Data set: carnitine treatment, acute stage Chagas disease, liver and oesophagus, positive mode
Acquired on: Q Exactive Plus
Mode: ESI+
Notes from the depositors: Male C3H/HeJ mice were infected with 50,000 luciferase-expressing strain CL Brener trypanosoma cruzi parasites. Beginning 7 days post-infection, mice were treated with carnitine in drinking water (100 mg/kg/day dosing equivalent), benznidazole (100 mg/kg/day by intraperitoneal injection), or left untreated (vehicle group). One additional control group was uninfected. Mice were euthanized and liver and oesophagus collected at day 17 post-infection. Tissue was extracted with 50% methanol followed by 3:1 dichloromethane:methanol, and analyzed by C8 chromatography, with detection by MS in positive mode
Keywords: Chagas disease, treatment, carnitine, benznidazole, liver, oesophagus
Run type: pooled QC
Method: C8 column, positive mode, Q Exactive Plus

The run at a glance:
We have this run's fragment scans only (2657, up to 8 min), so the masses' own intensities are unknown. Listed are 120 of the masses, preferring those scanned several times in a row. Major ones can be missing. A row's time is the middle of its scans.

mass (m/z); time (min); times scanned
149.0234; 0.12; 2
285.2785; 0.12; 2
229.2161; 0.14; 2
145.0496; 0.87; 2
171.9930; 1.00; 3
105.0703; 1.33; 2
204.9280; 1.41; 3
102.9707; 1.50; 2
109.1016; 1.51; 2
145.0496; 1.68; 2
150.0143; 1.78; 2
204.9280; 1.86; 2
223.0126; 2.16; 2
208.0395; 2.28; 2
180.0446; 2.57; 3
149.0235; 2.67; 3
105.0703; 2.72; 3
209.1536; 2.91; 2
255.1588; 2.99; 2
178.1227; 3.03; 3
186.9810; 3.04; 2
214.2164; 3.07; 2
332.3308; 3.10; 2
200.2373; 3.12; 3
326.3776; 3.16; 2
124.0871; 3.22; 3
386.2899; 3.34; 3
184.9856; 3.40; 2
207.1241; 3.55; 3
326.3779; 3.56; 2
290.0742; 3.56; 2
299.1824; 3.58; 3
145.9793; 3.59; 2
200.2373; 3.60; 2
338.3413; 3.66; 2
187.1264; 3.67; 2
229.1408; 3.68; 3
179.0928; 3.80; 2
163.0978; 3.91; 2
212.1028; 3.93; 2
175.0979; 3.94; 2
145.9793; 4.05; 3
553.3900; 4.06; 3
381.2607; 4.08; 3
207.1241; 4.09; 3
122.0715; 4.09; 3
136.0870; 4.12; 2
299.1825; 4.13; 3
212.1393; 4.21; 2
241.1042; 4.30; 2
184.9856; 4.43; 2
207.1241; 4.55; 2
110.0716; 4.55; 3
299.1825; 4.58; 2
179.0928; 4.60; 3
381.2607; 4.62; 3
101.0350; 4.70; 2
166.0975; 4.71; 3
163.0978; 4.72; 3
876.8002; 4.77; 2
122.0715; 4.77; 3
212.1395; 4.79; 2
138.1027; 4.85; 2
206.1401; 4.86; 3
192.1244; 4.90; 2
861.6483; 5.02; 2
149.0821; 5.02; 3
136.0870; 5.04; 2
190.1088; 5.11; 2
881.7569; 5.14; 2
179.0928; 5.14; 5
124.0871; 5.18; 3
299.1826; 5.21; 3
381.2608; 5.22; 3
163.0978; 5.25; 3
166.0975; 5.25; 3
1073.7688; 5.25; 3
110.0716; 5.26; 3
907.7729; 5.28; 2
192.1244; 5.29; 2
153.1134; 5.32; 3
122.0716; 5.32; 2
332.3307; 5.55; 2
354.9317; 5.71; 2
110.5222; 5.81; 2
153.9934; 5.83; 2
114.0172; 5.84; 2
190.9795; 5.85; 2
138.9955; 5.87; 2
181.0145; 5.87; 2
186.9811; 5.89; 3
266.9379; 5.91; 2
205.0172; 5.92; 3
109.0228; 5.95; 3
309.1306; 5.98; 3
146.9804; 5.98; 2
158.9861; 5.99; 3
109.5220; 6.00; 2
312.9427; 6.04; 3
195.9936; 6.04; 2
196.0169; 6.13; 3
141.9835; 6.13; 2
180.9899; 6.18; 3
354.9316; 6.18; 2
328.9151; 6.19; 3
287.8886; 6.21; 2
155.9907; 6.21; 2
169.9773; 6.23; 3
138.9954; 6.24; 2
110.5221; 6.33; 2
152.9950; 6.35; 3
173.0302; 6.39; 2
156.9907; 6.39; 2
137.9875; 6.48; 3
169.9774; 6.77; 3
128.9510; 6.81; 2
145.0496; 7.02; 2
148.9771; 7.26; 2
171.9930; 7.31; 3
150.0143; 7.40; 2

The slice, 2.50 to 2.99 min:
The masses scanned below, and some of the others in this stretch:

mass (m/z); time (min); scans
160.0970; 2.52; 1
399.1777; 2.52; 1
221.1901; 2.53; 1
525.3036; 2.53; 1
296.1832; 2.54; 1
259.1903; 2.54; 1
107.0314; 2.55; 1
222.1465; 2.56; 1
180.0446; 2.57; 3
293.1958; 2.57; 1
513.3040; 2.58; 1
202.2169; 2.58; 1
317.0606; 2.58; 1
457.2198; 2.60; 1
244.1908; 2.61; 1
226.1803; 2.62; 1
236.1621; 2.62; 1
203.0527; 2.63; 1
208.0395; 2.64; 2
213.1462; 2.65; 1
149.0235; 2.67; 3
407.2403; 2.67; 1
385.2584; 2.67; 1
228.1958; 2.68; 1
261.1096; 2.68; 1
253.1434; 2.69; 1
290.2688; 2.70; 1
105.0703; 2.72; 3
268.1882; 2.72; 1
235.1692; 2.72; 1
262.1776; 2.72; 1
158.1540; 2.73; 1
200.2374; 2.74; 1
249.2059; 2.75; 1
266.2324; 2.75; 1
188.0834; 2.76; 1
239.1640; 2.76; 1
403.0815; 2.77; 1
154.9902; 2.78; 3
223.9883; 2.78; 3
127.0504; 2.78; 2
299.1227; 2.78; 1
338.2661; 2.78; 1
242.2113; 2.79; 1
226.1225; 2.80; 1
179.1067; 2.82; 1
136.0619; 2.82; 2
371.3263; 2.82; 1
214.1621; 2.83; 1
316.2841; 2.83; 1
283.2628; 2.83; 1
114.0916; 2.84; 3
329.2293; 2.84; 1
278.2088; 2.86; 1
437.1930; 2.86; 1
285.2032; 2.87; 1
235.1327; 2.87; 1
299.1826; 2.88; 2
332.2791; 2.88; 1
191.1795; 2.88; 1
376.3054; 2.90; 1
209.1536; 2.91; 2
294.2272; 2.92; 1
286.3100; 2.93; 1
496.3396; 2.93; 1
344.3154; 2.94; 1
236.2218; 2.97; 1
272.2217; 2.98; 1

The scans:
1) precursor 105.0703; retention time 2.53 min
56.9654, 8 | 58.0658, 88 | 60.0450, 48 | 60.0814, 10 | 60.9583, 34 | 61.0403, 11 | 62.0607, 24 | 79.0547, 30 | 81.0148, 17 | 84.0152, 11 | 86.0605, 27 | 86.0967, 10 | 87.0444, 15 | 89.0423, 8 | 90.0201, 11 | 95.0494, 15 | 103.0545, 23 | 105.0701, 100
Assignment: By mass alone: 103.0545 C8H7+, 79.0547 C6H7+. No confident formula. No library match.

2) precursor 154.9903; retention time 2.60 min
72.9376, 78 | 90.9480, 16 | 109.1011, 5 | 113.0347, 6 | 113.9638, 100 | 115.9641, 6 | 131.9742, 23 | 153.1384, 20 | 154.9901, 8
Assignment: Probably not a sample metabolite as such: iron adduct ion, FeC4H7N2O+.

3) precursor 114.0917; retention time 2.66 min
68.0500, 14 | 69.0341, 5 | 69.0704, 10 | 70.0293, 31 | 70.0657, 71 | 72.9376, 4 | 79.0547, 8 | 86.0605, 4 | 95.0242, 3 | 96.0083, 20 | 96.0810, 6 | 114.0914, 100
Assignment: C6H12NO+; most likely C6H11NO as [M+H]+. No structure assigned.
Annotated peaks: m/z 68.0500 C4H6N+ (C2H6O lost); m/z 69.0341 C4H5O+ (C2H7N lost); m/z 69.0704 C5H9+ (CH3NO lost); m/z 70.0293 C3H4NO+ (C3H8 lost); m/z 70.0657 C4H8N+ (C2H4O lost); m/z 79.0547 C6H7+ (H2O + NH3 lost); m/z 86.0605 C4H8NO+ (C2H4 lost); m/z 96.0810 C6H10N+ (H2O lost); m/z 114.0914 C6H12NO+ precursor

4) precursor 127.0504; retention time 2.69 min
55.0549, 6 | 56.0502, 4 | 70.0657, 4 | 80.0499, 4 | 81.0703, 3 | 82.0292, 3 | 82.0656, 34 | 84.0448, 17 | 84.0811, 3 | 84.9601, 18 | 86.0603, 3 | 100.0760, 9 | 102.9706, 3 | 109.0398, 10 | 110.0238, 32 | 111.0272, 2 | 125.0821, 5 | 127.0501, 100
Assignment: C5H7N2O2+; most likely C5H6N2O2 as [M+H]+. No structure assigned.

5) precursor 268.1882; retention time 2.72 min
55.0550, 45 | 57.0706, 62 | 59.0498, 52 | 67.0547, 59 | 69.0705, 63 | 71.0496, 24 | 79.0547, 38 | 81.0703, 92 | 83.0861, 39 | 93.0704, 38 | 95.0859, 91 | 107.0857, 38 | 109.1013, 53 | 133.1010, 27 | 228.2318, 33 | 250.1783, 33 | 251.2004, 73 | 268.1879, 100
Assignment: Precursor loses H2O to 250.1783. By mass alone: 83.0861 C6H11+, 71.0496 C4H7O+, 69.0705 C5H9+, 67.0547 C5H7+, 59.0498 C3H7O+, 57.0706 C4H9+, 55.0550 C4H7+. No confident formula. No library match.

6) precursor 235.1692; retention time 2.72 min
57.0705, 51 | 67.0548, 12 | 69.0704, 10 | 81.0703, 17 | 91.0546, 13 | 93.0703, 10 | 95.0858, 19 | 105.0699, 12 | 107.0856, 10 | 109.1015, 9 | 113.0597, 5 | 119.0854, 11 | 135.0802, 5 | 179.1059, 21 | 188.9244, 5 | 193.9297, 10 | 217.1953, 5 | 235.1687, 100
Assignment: C15H23O2+; most likely C15H22O2 as [M+H]+. No structure assigned.
Annotated peaks: m/z 57.0705 C4H9+; m/z 67.0548 C5H7+; m/z 69.0704 C5H9+; m/z 81.0703 C6H9+; m/z 91.0546 C7H7+; m/z 93.0703 C7H9+; m/z 95.0858 C7H11+; m/z 105.0699 C8H9+; m/z 107.0856 C8H11+; m/z 109.1015 C8H13+; m/z 113.0597 C6H9O2+; m/z 119.0854 C9H11+; m/z 135.0802 C9H11O+; m/z 179.1059 C11H15O2+ (C4H8 lost); m/z 235.1687 C15H23O2+ precursor
Ranked candidates for C15H22O2 [M+H]+: 3,5-Ditert-butyl-4-hydroxybenzaldehyde, CC(C)(C)c1cc(C=O)cc(C(C)(C)C)c1O (16%); 3,5-Di-tert-butylsalicylaldehyde, CC(C)(C)c1cc(C=O)c(O)c(C(C)(C)C)c1 (13%); 3,5-Di-tert-butylbenzoic acid, CC(C)(C)c1cc(C(=O)O)cc(C(C)(C)C)c1 (4%); none of these (67%)

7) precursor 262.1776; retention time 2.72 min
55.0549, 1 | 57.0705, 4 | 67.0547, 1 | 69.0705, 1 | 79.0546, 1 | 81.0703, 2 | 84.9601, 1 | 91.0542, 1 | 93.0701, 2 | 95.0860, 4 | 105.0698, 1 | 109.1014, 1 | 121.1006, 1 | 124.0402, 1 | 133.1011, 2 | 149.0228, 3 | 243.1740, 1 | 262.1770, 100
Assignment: Composition C14H25NNaO2+; not identified further. Another ion of the same compound would help confirm this.
Annotated peaks: m/z 55.0549 C4H7+; m/z 57.0705 C4H9+; m/z 67.0547 C5H7+; m/z 69.0705 C5H9+; m/z 79.0546 C6H7+; m/z 81.0703 C6H9+; m/z 91.0542 C7H7+; m/z 93.0701 C7H9+; m/z 95.0860 C7H11+; m/z 105.0698 C8H9+; m/z 109.1014 C8H13+; m/z 121.1006 C9H13+; m/z 133.1011 C10H13+; m/z 262.1770 C14H25NNaO2+ precursor

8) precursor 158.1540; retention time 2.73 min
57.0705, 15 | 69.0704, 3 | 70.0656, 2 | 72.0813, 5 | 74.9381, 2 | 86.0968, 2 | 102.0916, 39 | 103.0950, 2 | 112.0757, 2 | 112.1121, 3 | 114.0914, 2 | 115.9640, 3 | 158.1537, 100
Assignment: C9H20NO+; most likely C9H19NO as [M+H]+. No structure assigned.
Annotated peaks: m/z 57.0705 C4H9+; m/z 69.0704 C5H9+ (C4H11NO lost); m/z 70.0656 C4H8N+ (C5H12O lost); m/z 72.0813 C4H10N+ (C5H10O lost); m/z 86.0968 C5H12N+ (C4H8O lost); m/z 102.0916 C5H12NO+ (C4H8 lost); m/z 112.1121 C7H14N+ (C2H6O lost); m/z 114.0914 C6H12NO+ (C3H8 lost); m/z 158.1537 C9H20NO+ precursor

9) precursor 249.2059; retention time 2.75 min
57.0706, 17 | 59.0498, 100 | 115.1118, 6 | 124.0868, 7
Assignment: C13H29O4+; most likely C13H28O4 as [M+H]+. No structure assigned. Class: Organooxygen compounds.
Annotated peaks: m/z 57.0706 C4H9+; m/z 59.0498 C3H7O+; m/z 115.1118 C7H15O+
Ranked candidates for C13H28O4 [M+H]+: Tri(propylene glycol) butyl ether, CCCCOCC(C)OCC(C)OCC(C)O (11%); 2-[2-(2-butoxypropoxy)propoxy]propan-1-ol, CCCCOC(C)COC(C)COC(C)CO (4%); 3-[3-(3-butoxypropoxy)propoxy]propan-1-ol, CCCCOCCCOCCCOCCCO (3%); none of these (82%)

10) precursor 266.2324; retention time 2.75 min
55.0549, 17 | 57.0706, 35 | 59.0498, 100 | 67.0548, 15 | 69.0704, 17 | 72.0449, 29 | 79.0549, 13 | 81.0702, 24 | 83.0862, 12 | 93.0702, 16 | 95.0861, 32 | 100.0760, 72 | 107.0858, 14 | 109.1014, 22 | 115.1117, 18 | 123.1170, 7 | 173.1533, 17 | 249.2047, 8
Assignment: Comes out with scan 9, and the two masses fit one molecule, C13H28O4, as [M+H]+ there and [M+NH4]+ here. The ion is then C13H32NO4+.
Annotated peaks: m/z 55.0549 C4H7+; m/z 57.0706 C4H9+; m/z 59.0498 C3H7O+; m/z 67.0548 C5H7+; m/z 69.0704 C5H9+; m/z 79.0549 C6H7+; m/z 81.0702 C6H9+; m/z 83.0862 C6H11+; m/z 93.0702 C7H9+; m/z 95.0861 C7H11+; m/z 107.0858 C8H11+; m/z 109.1014 C8H13+; m/z 115.1117 C7H15O+; m/z 123.1170 C9H15+; m/z 173.1533 C10H21O2+

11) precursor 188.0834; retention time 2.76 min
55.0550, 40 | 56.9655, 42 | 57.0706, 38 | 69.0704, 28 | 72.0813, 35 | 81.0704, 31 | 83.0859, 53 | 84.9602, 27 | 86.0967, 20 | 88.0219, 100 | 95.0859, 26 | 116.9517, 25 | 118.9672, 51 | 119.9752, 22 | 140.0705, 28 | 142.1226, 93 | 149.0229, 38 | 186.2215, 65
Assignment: By mass alone: 95.0859 C7H11+, 86.0967 C5H12N+, 83.0859 C6H11+, 81.0704 C6H9+, 72.0813 C4H10N+, 69.0704 C5H9+, 57.0706 C4H9+, 55.0550 C4H7+. Commonly read as 86.0967 (leucine or isoleucine immonium), though other structures fit. No confident formula. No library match.

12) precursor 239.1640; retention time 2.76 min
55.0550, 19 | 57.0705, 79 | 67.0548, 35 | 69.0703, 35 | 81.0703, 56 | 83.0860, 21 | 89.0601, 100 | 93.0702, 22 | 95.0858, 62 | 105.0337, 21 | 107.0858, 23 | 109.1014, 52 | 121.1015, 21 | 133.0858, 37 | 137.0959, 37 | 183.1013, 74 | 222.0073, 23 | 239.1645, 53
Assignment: C14H23O3+; most likely C14H22O3 as [M+H]+. No structure assigned.
Annotated peaks: m/z 55.0550 C4H7+; m/z 57.0705 C4H9+; m/z 67.0548 C5H7+; m/z 69.0703 C5H9+; m/z 81.0703 C6H9+; m/z 83.0860 C6H11+; m/z 93.0702 C7H9+; m/z 95.0858 C7H11+; m/z 105.0337 C7H5O+; m/z 107.0858 C8H11+; m/z 109.1014 C8H13+; m/z 121.1015 C9H13+; m/z 137.0959 C9H13O+; m/z 183.1013 C10H15O3+ (C4H8 lost); m/z 239.1645 C14H23O3+ precursor

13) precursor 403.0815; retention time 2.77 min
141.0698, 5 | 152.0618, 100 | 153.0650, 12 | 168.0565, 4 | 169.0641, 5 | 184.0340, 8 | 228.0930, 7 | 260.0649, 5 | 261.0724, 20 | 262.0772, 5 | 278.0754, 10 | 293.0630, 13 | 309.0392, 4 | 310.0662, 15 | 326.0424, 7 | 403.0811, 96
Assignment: C24H19O2S2+; most likely C24H18O2S2 as [M+H]+. No structure assigned. Class: Benzene and substituted derivatives.
Annotated peaks: m/z 141.0698 C11H9+; m/z 152.0618 C12H8+•; m/z 169.0641 C12H9O+; m/z 261.0724 C18H13S+; m/z 293.0630 C18H13O2S+; m/z 309.0392 C18H13OS2+ (C6H6O lost); m/z 403.0811 C24H19O2S2+ precursor
Ranked candidates: 1-(benzenesulfinyl)-4-[4-(benzenesulfinyl)phenyl]benzene, O=S(c1ccccc1)c1ccc(-c2ccc(S(=O)c3ccccc3)cc2)cc1 as [M+H]+ (44%); O=S(c1ccccc1)c1ccc([S+](=O)(c2ccccc2)c2ccccc2)cc1 as [M]+ (in silico) (4%); none of these (52%)

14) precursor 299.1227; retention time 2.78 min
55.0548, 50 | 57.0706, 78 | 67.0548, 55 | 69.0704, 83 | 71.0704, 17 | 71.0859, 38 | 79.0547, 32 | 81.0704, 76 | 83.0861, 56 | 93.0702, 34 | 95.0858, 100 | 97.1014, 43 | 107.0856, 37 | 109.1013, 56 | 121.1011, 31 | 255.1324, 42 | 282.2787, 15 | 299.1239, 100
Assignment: Precursor loses CO2 to 255.1324. By mass alone: 121.1011 C9H13+, 109.1013 C8H13+, 107.0856 C8H11+, 97.1014 C7H13+, 95.0858 C7H11+, 93.0702 C7H9+, 83.0861 C6H11+, 81.0704 C6H9+, 79.0547 C6H7+, 71.0859 C5H11+, 69.0704 C5H9+, 67.0548 C5H7+, 57.0706 C4H9+, 55.0548 C4H7+. Candidate ion formulas, none certain: C13H19N2O6+, score 0.11. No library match.

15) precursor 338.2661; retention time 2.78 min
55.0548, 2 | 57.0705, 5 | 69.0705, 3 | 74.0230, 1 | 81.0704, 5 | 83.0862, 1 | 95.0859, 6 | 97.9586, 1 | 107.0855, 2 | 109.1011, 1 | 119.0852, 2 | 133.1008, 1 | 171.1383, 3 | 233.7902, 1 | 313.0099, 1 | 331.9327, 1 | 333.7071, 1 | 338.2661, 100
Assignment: Composition C18H37NNaO3+; not identified further. Another ion of the same compound would help confirm this.
Annotated peaks: m/z 55.0548 C4H7+; m/z 57.0705 C4H9+; m/z 69.0705 C5H9+; m/z 74.0230 C2H4NO2+; m/z 81.0704 C6H9+; m/z 83.0862 C6H11+; m/z 95.0859 C7H11+; m/z 107.0855 C8H11+; m/z 109.1011 C8H13+; m/z 119.0852 C9H11+; m/z 133.1008 C10H13+; m/z 171.1383 C10H19O2+; m/z 338.2661 C18H37NNaO3+ precursor

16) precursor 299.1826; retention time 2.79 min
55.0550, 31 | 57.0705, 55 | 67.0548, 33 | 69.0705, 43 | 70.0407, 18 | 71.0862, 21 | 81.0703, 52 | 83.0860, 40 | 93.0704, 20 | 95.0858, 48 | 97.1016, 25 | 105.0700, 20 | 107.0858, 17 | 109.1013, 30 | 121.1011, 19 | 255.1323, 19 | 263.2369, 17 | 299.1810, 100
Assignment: By mass alone: 121.1011 C9H13+, 109.1013 C8H13+, 107.0858 C8H11+, 105.0700 C8H9+, 97.1016 C7H13+, 95.0858 C7H11+, 93.0704 C7H9+, 83.0860 C6H11+, 81.0703 C6H9+, 71.0862 C5H11+, 69.0705 C5H9+, 67.0548 C5H7+, 57.0705 C4H9+, 55.0550 C4H7+. Candidate ion formulas, none certain: C20H27S+, score 0.37. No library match.

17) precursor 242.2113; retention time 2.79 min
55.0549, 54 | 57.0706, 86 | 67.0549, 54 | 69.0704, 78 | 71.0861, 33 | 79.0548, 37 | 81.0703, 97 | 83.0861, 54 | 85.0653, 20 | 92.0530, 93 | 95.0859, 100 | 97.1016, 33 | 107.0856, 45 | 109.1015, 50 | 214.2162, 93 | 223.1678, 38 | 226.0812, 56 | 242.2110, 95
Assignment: Composition C14H28NO2+; not identified further.
Annotated peaks: m/z 55.0549 C4H7+; m/z 57.0706 C4H9+; m/z 67.0549 C5H7+; m/z 69.0704 C5H9+; m/z 71.0861 C5H11+; m/z 79.0548 C6H7+; m/z 81.0703 C6H9+; m/z 83.0861 C6H11+; m/z 85.0653 C5H9O+; m/z 95.0859 C7H11+; m/z 97.1016 C7H13+; m/z 107.0856 C8H11+; m/z 109.1015 C8H13+; m/z 214.2162 C13H28NO+ (CO lost); m/z 242.2110 C14H28NO2+ precursor

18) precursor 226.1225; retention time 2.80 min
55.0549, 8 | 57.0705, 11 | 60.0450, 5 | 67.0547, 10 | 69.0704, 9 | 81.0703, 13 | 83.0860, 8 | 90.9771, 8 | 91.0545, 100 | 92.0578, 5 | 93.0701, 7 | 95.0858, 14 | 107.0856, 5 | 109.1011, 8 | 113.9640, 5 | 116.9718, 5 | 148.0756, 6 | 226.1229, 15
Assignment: Composition C15H16NO+; not identified further.
Annotated peaks: m/z 55.0549 C4H7+; m/z 57.0705 C4H9+; m/z 60.0450 C2H6NO+; m/z 67.0547 C5H7+; m/z 69.0704 C5H9+; m/z 81.0703 C6H9+; m/z 83.0860 C6H11+; m/z 91.0545 C7H7+; m/z 93.0701 C7H9+; m/z 95.0858 C7H11+; m/z 107.0856 C8H11+; m/z 148.0756 C9H10NO+ (C6H6 lost); m/z 226.1229 C15H16NO+ precursor

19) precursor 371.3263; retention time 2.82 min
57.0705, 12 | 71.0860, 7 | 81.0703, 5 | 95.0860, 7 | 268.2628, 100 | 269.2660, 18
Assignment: Putatively Myristamidopropyl betaine (C21H43N2O3, [M]+): CCCCCCCCCCCCCC(=O)NCCC[N+](C)(C)CC(=O)O Chain isomers are possible.
Annotated peaks: m/z 57.0705 C4H9+; m/z 71.0860 C5H11+; m/z 81.0703 C6H9+; m/z 95.0860 C7H11+; m/z 268.2628 C17H34NO+

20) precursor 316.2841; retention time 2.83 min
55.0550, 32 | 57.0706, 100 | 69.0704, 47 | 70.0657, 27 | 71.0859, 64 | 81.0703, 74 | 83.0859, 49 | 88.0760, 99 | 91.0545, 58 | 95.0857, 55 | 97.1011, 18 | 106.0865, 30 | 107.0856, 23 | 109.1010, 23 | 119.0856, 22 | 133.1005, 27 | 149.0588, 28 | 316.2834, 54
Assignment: Composition C18H38NO3+; not identified further.
Annotated peaks: m/z 55.0550 C4H7+; m/z 57.0706 C4H9+; m/z 69.0704 C5H9+; m/z 71.0859 C5H11+; m/z 81.0703 C6H9+; m/z 83.0859 C6H11+; m/z 91.0545 C7H7+; m/z 95.0857 C7H11+; m/z 97.1011 C7H13+; m/z 107.0856 C8H11+; m/z 109.1010 C8H13+; m/z 119.0856 C9H11+; m/z 133.1005 C10H13+; m/z 316.2834 C18H38NO3+ precursor

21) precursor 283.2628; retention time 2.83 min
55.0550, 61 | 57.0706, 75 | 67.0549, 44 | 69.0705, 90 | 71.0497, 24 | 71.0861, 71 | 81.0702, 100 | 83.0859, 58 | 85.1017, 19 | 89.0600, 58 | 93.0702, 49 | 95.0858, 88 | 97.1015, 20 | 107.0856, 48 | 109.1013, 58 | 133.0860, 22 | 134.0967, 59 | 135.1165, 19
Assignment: C18H35O2+; most likely C18H34O2 as [M+H]+. No structure assigned. Class: Fatty Acyls.
Annotated peaks: m/z 55.0550 C4H7+; m/z 57.0706 C4H9+; m/z 67.0549 C5H7+; m/z 69.0705 C5H9+; m/z 71.0497 C4H7O+; m/z 71.0861 C5H11+; m/z 81.0702 C6H9+; m/z 83.0859 C6H11+; m/z 85.1017 C6H13+; m/z 93.0702 C7H9+; m/z 95.0858 C7H11+; m/z 97.1015 C7H13+; m/z 107.0856 C8H11+; m/z 109.1013 C8H13+; m/z 135.1165 C10H15+

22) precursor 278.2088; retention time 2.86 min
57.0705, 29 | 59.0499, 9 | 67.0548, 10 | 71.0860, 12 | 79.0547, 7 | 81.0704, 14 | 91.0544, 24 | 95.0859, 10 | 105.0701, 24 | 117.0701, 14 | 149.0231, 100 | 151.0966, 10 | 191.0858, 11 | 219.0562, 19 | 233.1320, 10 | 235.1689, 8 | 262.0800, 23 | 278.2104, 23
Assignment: By mass alone: 95.0859 C7H11+, 81.0704 C6H9+, 71.0860 C5H11+, 67.0548 C5H7+, 59.0499 C3H7O+, 57.0705 C4H9+. No confident formula. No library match.

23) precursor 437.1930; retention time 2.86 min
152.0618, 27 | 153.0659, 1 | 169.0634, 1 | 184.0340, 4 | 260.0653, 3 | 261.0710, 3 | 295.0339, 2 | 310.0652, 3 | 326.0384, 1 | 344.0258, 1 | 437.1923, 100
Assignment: No confident formula. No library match.

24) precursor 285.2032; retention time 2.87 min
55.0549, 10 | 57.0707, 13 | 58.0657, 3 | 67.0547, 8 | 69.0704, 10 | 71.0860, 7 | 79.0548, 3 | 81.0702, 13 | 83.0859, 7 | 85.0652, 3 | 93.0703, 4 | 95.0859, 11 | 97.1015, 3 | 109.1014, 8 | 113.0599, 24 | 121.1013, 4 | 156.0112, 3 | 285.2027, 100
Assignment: By mass alone: 85.0652 C5H9O+, 83.0859 C6H11+, 81.0702 C6H9+, 79.0548 C6H7+, 71.0860 C5H11+, 69.0704 C5H9+, 67.0547 C5H7+, 58.0657 C3H8N+, 55.0549 C4H7+. No confident formula. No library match.

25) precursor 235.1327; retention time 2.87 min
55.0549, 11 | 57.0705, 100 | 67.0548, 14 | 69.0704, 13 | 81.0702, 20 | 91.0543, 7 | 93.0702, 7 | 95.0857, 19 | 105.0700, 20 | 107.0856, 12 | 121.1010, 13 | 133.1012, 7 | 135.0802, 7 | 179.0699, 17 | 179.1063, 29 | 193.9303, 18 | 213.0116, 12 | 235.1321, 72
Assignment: Composition C14H19O3+; not identified further.
Annotated peaks: m/z 55.0549 C4H7+; m/z 57.0705 C4H9+; m/z 67.0548 C5H7+; m/z 69.0704 C5H9+; m/z 81.0702 C6H9+; m/z 91.0543 C7H7+; m/z 93.0702 C7H9+; m/z 95.0857 C7H11+; m/z 105.0700 C8H9+; m/z 107.0856 C8H11+; m/z 121.1010 C9H13+; m/z 133.1012 C10H13+; m/z 135.0802 C9H11O+; m/z 179.0699 C10H11O3+ (C4H8 lost); m/z 179.1063 C11H15O2+ (C3H4O lost); m/z 235.1321 C14H19O3+ precursor

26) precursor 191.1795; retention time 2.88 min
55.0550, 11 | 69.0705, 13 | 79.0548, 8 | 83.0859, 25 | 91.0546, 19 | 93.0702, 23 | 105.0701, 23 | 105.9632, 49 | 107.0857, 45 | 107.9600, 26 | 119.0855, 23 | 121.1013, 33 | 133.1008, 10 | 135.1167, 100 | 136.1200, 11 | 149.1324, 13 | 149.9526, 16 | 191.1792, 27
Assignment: Composition C14H23+; not identified further. Possibly formed in the source.
Annotated peaks: m/z 55.0550 C4H7+; m/z 69.0705 C5H9+; m/z 79.0548 C6H7+; m/z 83.0859 C6H11+; m/z 91.0546 C7H7+; m/z 93.0702 C7H9+ (C7H14 lost); m/z 105.0701 C8H9+ (C6H14 lost); m/z 107.0857 C8H11+ (C6H12 lost); m/z 119.0855 C9H11+ (C5H12 lost); m/z 121.1013 C9H13+ (C5H10 lost); m/z 133.1008 C10H13+ (C4H10 lost); m/z 135.1167 C10H15+ (C4H8 lost); m/z 149.1324 C11H17+ (C3H6 lost); m/z 191.1792 C14H23+ precursor

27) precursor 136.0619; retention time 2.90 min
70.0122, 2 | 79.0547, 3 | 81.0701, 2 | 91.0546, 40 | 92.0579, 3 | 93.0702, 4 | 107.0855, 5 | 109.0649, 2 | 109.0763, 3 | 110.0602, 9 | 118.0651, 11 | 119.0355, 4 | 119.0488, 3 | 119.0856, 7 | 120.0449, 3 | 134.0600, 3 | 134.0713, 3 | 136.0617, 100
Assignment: Best ion formula, uncertain: C5H6N5+.

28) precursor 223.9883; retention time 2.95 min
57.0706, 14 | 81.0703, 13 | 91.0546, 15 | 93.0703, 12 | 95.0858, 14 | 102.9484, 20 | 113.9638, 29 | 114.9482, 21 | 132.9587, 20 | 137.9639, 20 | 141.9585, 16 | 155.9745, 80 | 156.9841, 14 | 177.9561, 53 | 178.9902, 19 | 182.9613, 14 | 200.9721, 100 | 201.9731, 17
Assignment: Reads as inorganic or metal-containing ion.

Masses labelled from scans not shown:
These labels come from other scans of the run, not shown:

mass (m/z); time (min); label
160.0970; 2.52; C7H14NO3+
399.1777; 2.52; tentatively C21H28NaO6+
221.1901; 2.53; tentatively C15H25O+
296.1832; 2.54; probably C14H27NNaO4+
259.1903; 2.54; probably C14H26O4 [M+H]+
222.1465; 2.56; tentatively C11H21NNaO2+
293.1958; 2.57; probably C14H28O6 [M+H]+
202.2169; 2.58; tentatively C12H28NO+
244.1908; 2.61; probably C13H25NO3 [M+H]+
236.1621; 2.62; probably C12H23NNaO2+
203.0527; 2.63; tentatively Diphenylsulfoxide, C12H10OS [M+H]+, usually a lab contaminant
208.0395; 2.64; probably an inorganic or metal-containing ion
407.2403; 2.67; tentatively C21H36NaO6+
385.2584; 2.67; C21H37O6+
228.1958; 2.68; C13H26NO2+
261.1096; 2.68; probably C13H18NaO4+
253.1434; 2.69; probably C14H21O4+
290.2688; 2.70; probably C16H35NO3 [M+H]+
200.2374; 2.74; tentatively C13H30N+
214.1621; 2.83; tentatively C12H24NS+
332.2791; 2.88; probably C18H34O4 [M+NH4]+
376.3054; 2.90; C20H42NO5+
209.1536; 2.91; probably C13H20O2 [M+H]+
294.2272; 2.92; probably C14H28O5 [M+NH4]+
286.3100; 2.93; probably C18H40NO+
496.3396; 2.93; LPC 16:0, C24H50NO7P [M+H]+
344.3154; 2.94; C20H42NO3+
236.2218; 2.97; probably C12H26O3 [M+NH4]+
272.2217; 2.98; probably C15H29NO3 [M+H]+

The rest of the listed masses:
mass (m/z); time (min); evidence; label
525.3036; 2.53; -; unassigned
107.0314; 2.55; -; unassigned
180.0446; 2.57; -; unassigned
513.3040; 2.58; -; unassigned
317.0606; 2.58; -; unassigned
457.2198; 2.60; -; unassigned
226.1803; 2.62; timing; probably [M+H-H2O]+ of the molecule that gives 244.1908 (C13H25NO3)
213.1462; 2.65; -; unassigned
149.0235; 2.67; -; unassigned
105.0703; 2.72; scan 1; unassigned
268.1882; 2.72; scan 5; unassigned
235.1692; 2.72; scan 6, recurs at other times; probably C15H22O2 [M+H]+ (perhaps background, or a peak's tail)
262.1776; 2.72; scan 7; probably C14H25NNaO2+
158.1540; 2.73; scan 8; probably C9H19NO [M+H]+
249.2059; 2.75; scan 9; probably C13H28O4 [M+H]+
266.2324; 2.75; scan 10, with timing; probably [M+NH4]+ of the molecule that gives 249.2059 (C13H28O4)
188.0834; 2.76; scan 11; unassigned
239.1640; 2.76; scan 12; probably C14H22O3 [M+H]+
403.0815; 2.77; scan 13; probably C24H18O2S2 [M+H]+
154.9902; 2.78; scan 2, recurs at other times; probably an iron adduct ion (perhaps background, or a peak's tail)
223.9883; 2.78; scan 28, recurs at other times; probably an inorganic or metal-containing ion (perhaps background, or a peak's tail)
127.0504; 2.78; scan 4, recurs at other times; probably C5H6N2O2 [M+H]+ (perhaps background, or a peak's tail)
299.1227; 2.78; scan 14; unassigned
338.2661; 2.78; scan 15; probably C18H37NNaO3+
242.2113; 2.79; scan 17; C14H28NO2+
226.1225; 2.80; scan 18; C15H16NO+
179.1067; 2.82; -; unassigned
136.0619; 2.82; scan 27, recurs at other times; tentatively C5H6N5+ (perhaps background, or a peak's tail)
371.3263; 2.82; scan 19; putatively Myristamidopropyl betaine or an isomer, C21H43N2O3 [M]+, usually a lab contaminant
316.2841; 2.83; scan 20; C18H38NO3+
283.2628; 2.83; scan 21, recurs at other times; probably C18H34O2 [M+H]+ (perhaps background, or a peak's tail)
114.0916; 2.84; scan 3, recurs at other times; probably C6H11NO [M+H]+ (perhaps background, or a peak's tail)
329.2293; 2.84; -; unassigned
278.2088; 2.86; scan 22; unassigned
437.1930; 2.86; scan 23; unassigned
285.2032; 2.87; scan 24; unassigned
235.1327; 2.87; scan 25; C14H19O3+
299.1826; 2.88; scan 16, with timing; probably [M+Na]+ of the molecule that gives 294.2272 (C14H28O5)
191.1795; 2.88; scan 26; C14H23+

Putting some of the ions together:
- At 2.61 min, 2 masses probably come from one molecule, C13H25NO3: 244.1908 [M+H]+ and 226.1803 [M+H-H2O]+.
- At 2.75 min, 2 masses probably come from one molecule, C13H28O4: 249.2059 [M+H]+ and 266.2324 [M+NH4]+.
- At 2.92 min, 2 masses probably come from one molecule, C14H28O5: 294.2272 [M+NH4]+ and 299.1826 [M+Na]+.